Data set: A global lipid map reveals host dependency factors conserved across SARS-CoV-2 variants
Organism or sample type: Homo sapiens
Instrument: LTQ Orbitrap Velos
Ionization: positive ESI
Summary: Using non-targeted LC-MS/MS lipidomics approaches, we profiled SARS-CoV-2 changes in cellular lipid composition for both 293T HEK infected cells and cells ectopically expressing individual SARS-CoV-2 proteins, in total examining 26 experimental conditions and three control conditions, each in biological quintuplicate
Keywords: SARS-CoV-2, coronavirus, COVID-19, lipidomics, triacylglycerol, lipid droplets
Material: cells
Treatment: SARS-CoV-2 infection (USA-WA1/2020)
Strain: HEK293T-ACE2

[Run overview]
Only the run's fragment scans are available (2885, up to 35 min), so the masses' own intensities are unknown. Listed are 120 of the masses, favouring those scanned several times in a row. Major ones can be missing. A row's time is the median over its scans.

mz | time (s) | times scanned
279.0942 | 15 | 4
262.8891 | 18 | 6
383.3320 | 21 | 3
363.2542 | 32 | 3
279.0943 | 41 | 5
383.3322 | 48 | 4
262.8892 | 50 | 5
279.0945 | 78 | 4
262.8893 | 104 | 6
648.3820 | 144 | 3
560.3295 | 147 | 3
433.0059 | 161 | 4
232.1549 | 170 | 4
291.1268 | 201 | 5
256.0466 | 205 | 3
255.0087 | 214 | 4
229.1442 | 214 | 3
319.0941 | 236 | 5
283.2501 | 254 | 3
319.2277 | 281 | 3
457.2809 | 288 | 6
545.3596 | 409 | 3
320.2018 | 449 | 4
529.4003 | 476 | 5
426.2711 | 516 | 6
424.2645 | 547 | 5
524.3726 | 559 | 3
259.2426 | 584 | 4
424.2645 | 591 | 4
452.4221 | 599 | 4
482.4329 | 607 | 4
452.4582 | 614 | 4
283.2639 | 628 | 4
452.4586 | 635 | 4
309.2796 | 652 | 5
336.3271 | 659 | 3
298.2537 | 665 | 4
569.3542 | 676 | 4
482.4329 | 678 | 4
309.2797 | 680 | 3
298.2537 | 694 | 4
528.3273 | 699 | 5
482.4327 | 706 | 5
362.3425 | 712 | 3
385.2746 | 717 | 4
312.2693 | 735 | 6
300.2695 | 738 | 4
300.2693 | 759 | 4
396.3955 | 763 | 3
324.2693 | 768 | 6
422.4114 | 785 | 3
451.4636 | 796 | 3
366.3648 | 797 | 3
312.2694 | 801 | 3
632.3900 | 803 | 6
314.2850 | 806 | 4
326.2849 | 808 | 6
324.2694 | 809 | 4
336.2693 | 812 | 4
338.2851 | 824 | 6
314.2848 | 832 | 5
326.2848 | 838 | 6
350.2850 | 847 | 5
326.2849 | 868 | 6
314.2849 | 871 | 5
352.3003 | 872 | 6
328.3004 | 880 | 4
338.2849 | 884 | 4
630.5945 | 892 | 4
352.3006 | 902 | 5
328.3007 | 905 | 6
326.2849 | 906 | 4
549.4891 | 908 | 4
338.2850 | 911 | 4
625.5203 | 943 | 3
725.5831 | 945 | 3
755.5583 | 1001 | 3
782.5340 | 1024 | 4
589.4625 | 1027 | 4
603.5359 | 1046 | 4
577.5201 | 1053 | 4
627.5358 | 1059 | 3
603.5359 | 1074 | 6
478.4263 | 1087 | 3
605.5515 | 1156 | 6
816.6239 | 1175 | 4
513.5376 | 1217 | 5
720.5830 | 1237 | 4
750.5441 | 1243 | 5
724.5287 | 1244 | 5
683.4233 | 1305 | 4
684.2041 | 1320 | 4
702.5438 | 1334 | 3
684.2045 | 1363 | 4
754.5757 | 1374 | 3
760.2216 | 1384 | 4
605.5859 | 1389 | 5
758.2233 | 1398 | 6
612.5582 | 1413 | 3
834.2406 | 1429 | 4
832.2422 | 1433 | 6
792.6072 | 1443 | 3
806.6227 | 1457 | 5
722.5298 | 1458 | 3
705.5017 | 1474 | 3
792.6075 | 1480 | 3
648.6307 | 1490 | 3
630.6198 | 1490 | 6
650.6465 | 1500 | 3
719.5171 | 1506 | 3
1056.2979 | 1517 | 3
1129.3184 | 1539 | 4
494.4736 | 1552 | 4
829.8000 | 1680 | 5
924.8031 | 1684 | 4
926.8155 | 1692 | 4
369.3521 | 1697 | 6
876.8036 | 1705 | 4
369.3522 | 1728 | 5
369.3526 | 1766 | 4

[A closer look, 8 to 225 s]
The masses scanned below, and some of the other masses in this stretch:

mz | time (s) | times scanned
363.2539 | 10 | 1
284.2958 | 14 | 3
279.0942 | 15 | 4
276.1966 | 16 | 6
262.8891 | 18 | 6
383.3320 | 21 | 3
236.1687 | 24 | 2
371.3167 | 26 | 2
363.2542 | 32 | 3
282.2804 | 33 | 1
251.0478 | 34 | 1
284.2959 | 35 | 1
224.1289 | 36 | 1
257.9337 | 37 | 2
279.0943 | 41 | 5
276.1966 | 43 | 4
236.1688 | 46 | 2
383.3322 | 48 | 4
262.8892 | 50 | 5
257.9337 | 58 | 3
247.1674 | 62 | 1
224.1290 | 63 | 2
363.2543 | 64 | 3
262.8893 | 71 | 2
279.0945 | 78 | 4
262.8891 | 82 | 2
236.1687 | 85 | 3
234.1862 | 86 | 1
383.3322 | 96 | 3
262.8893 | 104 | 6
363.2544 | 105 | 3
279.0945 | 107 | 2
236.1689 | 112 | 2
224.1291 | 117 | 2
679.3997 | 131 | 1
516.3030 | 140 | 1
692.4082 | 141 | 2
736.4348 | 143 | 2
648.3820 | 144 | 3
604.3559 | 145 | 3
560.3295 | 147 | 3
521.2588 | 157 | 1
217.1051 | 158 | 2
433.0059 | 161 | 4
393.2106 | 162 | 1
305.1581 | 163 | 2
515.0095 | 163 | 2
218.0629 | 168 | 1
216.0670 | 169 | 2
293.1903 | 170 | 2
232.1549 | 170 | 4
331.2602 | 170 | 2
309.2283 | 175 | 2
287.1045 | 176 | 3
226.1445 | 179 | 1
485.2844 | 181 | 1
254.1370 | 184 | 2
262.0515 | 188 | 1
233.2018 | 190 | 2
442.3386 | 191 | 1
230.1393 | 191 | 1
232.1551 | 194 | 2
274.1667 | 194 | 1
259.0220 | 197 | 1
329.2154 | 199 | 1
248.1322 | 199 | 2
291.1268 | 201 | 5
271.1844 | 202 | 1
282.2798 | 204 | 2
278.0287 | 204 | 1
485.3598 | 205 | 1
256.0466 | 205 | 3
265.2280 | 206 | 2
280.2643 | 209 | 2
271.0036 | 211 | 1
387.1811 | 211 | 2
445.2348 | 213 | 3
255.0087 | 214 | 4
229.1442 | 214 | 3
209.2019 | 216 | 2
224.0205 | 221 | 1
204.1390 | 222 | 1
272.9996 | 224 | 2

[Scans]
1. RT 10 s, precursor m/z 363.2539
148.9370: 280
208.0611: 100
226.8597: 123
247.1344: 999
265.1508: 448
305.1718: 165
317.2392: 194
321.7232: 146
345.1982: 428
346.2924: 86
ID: Ion formula probably C22H35O4+. Some main peaks are unassigned, so the spectrum may be mixed.

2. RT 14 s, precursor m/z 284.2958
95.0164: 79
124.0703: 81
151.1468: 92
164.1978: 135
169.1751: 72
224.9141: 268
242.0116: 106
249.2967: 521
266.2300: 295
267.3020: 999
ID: Ion formula probably C18H38NO+. Some main peaks are unassigned, so the spectrum may be mixed.

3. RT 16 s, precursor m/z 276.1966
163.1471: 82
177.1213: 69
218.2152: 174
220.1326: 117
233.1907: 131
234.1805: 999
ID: Ion formula C17H26NO2+; adduct and structure open. This scan alone may not settle the call. Some main peaks are unassigned, so the spectrum may be mixed.

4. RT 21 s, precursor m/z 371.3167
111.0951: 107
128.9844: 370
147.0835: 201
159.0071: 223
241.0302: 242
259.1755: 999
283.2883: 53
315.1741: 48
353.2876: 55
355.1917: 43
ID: Ion formula probably C22H43O4+. This scan alone may not settle the call. Some main peaks are unassigned, so the spectrum may be mixed.

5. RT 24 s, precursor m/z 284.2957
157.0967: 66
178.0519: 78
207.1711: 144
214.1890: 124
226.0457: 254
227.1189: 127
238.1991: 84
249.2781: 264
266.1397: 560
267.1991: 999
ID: Ion formula probably C18H38NO+. Some main peaks are unassigned, so the spectrum may be mixed.

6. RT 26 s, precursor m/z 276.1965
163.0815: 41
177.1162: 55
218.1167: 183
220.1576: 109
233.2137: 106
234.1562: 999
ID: Ion formula probably C17H26NO2+. This scan alone may not settle the call. Some main peaks are unassigned, so the spectrum may be mixed.

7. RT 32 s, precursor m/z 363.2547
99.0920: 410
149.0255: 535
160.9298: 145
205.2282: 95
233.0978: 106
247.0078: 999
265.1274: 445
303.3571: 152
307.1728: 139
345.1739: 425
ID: Ion formula probably C22H35O4+. This scan alone may not settle the call. Some main peaks are unassigned, so the spectrum may be mixed.

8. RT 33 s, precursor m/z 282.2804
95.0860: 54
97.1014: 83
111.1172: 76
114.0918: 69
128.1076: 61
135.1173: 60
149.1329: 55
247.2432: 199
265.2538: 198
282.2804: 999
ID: Tentatively the lipid FA 18:1 amide (C18H35NO, [M+H]+). (p = 0.61).
Fragment ions: 95.0860 C7H11+; 97.1014 C7H13+; 111.1172 C8H15+; 114.0918 C6H12NO+; 128.1076 C7H14NO+; 135.1173 C10H15+; 149.1329 C11H17+; 247.2432 C18H31+ (loss of H2O + NH3); 265.2538 C18H33O+ (loss of NH3); 282.2804 precursor

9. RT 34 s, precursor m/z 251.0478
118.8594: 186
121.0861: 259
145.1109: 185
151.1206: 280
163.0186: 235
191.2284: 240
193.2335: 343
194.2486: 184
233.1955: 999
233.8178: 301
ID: No formula scored well. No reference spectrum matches.

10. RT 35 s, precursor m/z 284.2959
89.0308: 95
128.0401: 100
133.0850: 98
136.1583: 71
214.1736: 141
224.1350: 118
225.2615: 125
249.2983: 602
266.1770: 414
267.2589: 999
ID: Ion formula probably C18H38NO+. This scan alone may not settle the call. Some main peaks are unassigned, so the spectrum may be mixed.

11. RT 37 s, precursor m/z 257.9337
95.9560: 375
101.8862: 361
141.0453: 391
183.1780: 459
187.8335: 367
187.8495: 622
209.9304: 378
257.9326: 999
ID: Likely inorganic or metal-containing ion. (p = 0.65)

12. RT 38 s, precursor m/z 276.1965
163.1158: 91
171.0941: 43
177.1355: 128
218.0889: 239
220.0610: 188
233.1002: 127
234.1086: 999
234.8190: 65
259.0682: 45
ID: Ion formula probably C17H26NO2+. This scan alone may not settle the call. Some main peaks are unassigned, so the spectrum may be mixed.

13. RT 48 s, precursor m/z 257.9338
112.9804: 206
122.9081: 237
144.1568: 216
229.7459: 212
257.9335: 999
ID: Likely inorganic or metal-containing ion. (p = 0.65)

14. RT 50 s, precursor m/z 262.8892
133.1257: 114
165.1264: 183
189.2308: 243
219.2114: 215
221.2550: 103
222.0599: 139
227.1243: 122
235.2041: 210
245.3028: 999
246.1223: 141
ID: Likely inorganic or metal-containing ion. This scan alone may not settle the call. (p = 0.78)

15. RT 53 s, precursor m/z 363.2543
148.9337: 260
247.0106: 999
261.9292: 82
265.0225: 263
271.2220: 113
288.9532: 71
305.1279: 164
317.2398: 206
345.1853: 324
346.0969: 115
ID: Ion formula probably C22H35O4+. This scan alone may not settle the call. Some main peaks are unassigned, so the spectrum may be mixed.

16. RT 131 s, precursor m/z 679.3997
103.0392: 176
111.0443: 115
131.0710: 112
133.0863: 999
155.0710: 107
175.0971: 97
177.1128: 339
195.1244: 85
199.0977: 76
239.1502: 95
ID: Fragments with one fitting formula: 155.0710 C8H11O3+, 133.0863 C6H13O3+, 131.0710 C6H11O3+, 111.0443 C6H7O2+, 103.0392 C4H7O3+. Commonly read as 133.0863 (polyethylene glycol unit), though other structures fit. No formula scored well. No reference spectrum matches.

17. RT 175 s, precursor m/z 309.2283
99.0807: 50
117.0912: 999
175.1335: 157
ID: [M+H]+ of C15H32O6; a weak lead is PPG (5), CC(O)COC(C)COC(C)COC(C)COC(C)CO or something close to it. (p = 0.51). Likely class: Organooxygen compounds.
Ranked candidates for C15H32O6 [M+H]+: PPG (5), CC(O)COC(C)COC(C)COC(C)COC(C)CO: 20%; OCCCOCCCOCCCOCCCOCCCO: 10%; CC(O)COCC(C)OC(C)COCC(C)OC(C)CO: 8%; CC(O)COC(C)COCC(C)OCC(C)OCC(C)O: 5%; CC(O)COCC(C)OCC(C)OCC(C)OCC(C)O (in silico): 3%; not listed: 54%
Fragment ions: 99.0807 C6H11O+; 117.0912 C6H13O2+; 175.1335 C9H19O3+

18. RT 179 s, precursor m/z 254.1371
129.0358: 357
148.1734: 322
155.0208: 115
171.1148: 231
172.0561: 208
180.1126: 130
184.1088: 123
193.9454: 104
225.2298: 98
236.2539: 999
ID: Ion formula probably C11H21NNaO4+. This ion alone may not settle the call. Some main peaks are unassigned, so the spectrum may be mixed.

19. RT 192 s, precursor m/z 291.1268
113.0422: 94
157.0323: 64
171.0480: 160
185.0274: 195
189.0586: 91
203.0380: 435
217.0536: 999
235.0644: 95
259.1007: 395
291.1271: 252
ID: Ion formula probably C13H23O5S+. (p = 0.66).
Fragment ions: 113.0422 C6H9S+; 157.0323 C7H9O2S+; 171.0480 C8H11O2S+; 189.0586 C8H13O3S+; 203.0380 C8H11O4S+ (loss of C5H12O); 217.0536 C9H13O4S+ (loss of C4H10O); 235.0644 C9H15O5S+ (loss of C4H8); 259.1007 C12H19O4S+ (loss of CH4O); 291.1271 precursor

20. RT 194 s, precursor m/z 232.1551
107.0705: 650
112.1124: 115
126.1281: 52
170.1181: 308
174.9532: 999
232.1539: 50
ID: Ion formula probably C11H22NO4+. (p = 0.64).
Fragment ions: 107.0705 C4H11O3+; 112.1124 C7H14N+; 126.1281 C8H16N+; 170.1181 C9H16NO2+ (loss of C2H6O2); 232.1539 precursor

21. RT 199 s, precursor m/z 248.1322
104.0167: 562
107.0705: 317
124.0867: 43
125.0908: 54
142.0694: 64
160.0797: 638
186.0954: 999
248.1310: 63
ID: C11H22NO3S+; most likely C11H21NO3S as [M+H]+. No structure assigned. (p = 0.83).
Ranked candidates for C11H21NO3S [M+H]+: OCCOCCOC(=S)NC1CCCCC1 (in silico): 21%; not listed: 79%
Fragment ions: 104.0167 C3H6NOS+; 107.0705 C4H11O3+; 142.0694 C7H12NS+; 160.0797 C7H14NOS+ (loss of C4H8O2); 186.0954 C9H16NOS+ (loss of C2H6O2); 248.1310 precursor

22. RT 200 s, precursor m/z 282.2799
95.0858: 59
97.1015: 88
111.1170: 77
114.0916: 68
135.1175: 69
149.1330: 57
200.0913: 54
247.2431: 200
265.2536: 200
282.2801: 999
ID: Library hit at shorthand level: FA 18:1 amide | C18H35NO | [M+H]+.
Fragment ions: 95.0858 C7H11+; 97.1015 C7H13+; 111.1170 C8H15+; 114.0916 C6H12NO+; 135.1175 C10H15+; 149.1330 C11H17+; 247.2431 C18H31+ (loss of H2O + NH3); 265.2536 C18H33O+ (loss of NH3); 282.2801 precursor

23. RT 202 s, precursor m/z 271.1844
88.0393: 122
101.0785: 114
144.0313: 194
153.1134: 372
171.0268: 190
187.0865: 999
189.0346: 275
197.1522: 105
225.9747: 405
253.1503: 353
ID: No formula scored well. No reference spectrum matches.

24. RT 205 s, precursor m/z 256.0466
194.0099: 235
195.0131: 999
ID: Ion formula C11H14NO2S2+; adduct and structure open. This scan alone may not settle the call. Some main peaks are unassigned, so the spectrum may be mixed.

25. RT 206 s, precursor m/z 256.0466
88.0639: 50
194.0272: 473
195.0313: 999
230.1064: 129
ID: C11H14NO2S2+; most likely C11H13NO2S2 as [M+H]+. No structure assigned. This scan alone may not settle the call. (p = 0.92).
Ranked candidates for C11H13NO2S2 [M+H]+: 2-[2-(1,3-benzothiazol-2-ylsulfanyl)ethoxy]ethanol, OCCOCCSc1nc2ccccc2s1: 43%; not listed: 57%
Fragment ions: 194.0272 C9H8NO2S+ (loss of C2H6S); 195.0313 C10H11S2+ (loss of CH3NO2)

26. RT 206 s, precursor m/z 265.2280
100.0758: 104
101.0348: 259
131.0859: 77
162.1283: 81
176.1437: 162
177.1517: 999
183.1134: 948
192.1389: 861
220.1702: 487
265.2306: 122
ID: Precursor loses C2H7N to 220.1702. Fragments with one fitting formula: 162.1283 C11H16N+, 100.0758 C5H10NO+. No formula scored well. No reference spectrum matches.

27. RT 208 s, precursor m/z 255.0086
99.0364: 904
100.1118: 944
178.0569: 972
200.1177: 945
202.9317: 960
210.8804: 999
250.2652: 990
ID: Ion formula probably C10H11N2S3+. This scan alone may not settle the call.

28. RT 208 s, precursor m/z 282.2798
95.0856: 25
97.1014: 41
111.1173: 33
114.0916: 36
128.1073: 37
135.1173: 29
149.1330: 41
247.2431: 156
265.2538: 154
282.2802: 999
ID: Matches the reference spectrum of FA 18:1 amide: C18H35NO, ion [M+H]+. (fatty acid amide).
Fragment ions: 95.0856 C7H11+; 97.1014 C7H13+; 111.1173 C8H15+; 114.0916 C6H12NO+; 128.1073 C7H14NO+; 135.1173 C10H15+; 149.1330 C11H17+; 247.2431 C18H31+ (loss of H2O + NH3); 265.2538 C18H33O+ (loss of NH3); 282.2802 precursor

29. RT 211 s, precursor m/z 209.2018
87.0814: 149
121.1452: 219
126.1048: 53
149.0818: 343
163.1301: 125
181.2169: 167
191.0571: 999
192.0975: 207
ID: Ion formula probably C13H25N2+. This scan alone may not settle the call. Some main peaks are unassigned, so the spectrum may be mixed.

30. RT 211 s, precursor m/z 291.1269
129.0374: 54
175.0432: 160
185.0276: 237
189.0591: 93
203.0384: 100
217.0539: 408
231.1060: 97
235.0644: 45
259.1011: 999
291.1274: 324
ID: Ion formula probably C13H23O5S+. (p = 0.66).
Fragment ions: 129.0374 C6H9OS+; 175.0432 C7H11O3S+; 189.0591 C8H13O3S+; 203.0384 C8H11O4S+ (loss of C5H12O); 217.0539 C9H13O4S+ (loss of C4H10O); 231.1060 C11H19O3S+ (loss of C2H4O2); 235.0644 C9H15O5S+ (loss of C4H8); 259.1011 C12H19O4S+ (loss of CH4O); 291.1274 precursor

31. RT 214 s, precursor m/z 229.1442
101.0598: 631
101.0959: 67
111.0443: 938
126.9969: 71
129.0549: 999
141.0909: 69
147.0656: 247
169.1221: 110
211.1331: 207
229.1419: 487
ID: C12H21O4+; most likely C12H20O4 as [M+H]+. No structure assigned. (p = 0.72).
Ranked candidates for C12H20O4 [M+H]+: 1,8-dioxacyclotetradecane-2,7-dione, O=C1CCCCC(=O)OCCCCCCO1: 6%; 2-pentyl-1,3-dioxonane-4,9-dione, CCCCCC1OC(=O)CCCCC(=O)O1: 6%; C=CCCCCOC(=O)CCCCC(=O)O (in silico): 6%; not listed: 82%
Fragment ions: 101.0598 C5H9O2+; 101.0959 C6H13O+; 111.0443 C6H7O2+; 129.0549 C6H9O3+; 141.0909 C8H13O2+ (loss of C4H8O2); 147.0656 C6H11O4+ (loss of C6H10); 169.1221 C10H17O2+ (loss of C2H4O2); 211.1331 C12H19O3+ (loss of H2O); 229.1419 precursor

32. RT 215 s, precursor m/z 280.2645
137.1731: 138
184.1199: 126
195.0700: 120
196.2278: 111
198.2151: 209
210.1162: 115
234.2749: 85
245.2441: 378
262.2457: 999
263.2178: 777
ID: Ion formula probably C18H34NO+. This scan alone may not settle the call. Some main peaks are unassigned, so the spectrum may be mixed.

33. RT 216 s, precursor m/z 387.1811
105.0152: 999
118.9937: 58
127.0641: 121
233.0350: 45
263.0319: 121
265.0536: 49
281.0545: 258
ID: Ion formula probably C22H27O6+. This ion alone may not settle the call. Some main peaks are unassigned, so the spectrum may be mixed.

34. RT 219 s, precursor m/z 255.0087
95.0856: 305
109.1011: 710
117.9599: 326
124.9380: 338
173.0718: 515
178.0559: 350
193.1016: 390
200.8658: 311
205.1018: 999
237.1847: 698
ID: Ion formula probably C10H11N2S3+. This scan alone may not settle the call.

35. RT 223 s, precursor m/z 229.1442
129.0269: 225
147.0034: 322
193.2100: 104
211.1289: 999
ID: Ion formula C12H21O4+; adduct and structure open. This scan alone may not settle the call. Some main peaks are unassigned, so the spectrum may be mixed.

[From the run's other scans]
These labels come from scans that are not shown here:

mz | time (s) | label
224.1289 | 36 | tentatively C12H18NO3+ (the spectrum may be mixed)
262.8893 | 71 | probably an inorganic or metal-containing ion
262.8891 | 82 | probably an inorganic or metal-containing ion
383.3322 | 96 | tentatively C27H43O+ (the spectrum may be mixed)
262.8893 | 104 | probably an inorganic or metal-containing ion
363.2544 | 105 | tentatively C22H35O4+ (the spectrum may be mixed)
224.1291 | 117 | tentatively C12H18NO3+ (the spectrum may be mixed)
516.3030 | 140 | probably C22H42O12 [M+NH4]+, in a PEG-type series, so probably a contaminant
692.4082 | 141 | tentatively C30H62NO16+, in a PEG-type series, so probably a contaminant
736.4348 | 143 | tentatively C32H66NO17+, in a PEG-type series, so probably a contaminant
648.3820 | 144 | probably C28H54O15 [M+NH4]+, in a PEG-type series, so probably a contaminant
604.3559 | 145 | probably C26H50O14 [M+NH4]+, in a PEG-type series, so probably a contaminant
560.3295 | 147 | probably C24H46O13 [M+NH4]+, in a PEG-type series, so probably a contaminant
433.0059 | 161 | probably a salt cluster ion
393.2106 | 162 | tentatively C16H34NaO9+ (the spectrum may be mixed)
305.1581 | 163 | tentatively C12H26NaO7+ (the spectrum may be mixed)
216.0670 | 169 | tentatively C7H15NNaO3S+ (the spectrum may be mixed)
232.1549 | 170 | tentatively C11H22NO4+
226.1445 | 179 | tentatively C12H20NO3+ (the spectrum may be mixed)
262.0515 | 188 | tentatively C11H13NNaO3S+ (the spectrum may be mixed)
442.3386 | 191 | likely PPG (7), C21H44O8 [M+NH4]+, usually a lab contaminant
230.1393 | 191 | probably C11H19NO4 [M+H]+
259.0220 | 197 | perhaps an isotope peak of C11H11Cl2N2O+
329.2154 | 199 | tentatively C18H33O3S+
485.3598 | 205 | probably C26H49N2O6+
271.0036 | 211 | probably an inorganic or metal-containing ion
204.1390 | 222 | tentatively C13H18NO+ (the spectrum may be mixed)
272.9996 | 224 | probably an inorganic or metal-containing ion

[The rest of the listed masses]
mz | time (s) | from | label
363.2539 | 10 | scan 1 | tentatively C22H35O4+ (the spectrum may be mixed)
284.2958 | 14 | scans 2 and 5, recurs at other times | tentatively C18H38NO+ (the spectrum may be mixed) (perhaps background, or a peak's tail)
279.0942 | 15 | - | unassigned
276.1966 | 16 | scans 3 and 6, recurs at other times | probably C17H26NO2+ (the spectrum may be mixed) (perhaps background, or a peak's tail)
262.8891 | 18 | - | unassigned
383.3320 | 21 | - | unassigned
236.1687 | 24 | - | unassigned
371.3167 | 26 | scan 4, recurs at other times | tentatively C22H43O4+ (the spectrum may be mixed) (perhaps background, or a peak's tail)
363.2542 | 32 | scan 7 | tentatively C22H35O4+ (the spectrum may be mixed)
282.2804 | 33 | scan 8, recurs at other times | tentatively FA 18:1 amide, C18H35NO [M+H]+, usually a lab contaminant (perhaps background, or a peak's tail)
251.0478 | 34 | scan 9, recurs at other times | unassigned (perhaps background, or a peak's tail)
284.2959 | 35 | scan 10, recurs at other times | tentatively C18H38NO+ (the spectrum may be mixed) (perhaps background, or a peak's tail)
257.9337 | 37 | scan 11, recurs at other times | probably an inorganic or metal-containing ion (perhaps background, or a peak's tail)
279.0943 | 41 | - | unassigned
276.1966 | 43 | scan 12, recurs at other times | tentatively C17H26NO2+ (the spectrum may be mixed) (perhaps background, or a peak's tail)
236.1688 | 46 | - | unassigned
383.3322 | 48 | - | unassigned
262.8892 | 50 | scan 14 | probably an inorganic or metal-containing ion
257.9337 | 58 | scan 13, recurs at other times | probably an inorganic or metal-containing ion (perhaps background, or a peak's tail)
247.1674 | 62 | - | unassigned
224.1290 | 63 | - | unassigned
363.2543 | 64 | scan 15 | tentatively C22H35O4+ (the spectrum may be mixed)
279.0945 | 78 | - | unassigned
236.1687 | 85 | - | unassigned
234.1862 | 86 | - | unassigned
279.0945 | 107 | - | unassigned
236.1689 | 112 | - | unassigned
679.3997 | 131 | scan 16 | unassigned
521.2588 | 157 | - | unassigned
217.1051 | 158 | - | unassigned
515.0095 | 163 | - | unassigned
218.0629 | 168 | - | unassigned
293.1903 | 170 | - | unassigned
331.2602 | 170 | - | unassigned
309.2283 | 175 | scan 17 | tentatively PPG (5) or an isomer, C15H32O6 [M+H]+, usually a lab contaminant
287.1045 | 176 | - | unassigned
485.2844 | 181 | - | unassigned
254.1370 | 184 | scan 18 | tentatively C11H21NNaO4+ (the spectrum may be mixed)
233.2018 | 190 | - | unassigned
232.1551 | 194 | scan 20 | tentatively C11H22NO4+
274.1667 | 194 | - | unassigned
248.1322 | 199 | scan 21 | probably C11H21NO3S [M+H]+
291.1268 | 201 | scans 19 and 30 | tentatively C13H23O5S+
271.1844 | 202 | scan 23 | unassigned
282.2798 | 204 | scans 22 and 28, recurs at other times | putatively FA 18:1 amide, C18H35NO [M+H]+, usually a lab contaminant (perhaps background, or a peak's tail)
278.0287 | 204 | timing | probably [M+Na]+ of the molecule that gives 256.0466 (C11H13NO2S2)
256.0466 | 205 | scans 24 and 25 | probably C11H13NO2S2 [M+H]+
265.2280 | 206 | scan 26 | unassigned
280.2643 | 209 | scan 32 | tentatively C18H34NO+ (the spectrum may be mixed)
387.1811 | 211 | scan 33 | tentatively C22H27O6+ (the spectrum may be mixed)
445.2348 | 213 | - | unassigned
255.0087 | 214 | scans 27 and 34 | tentatively C10H11N2S3+
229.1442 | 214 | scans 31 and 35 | probably C12H20O4 [M+H]+
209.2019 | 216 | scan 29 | tentatively C13H25N2+ (the spectrum may be mixed)
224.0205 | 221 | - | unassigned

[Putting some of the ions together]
- At 205 s, 2 masses probably come from one molecule, C11H13NO2S2: 256.0466 [M+H]+ and 278.0287 [M+Na]+.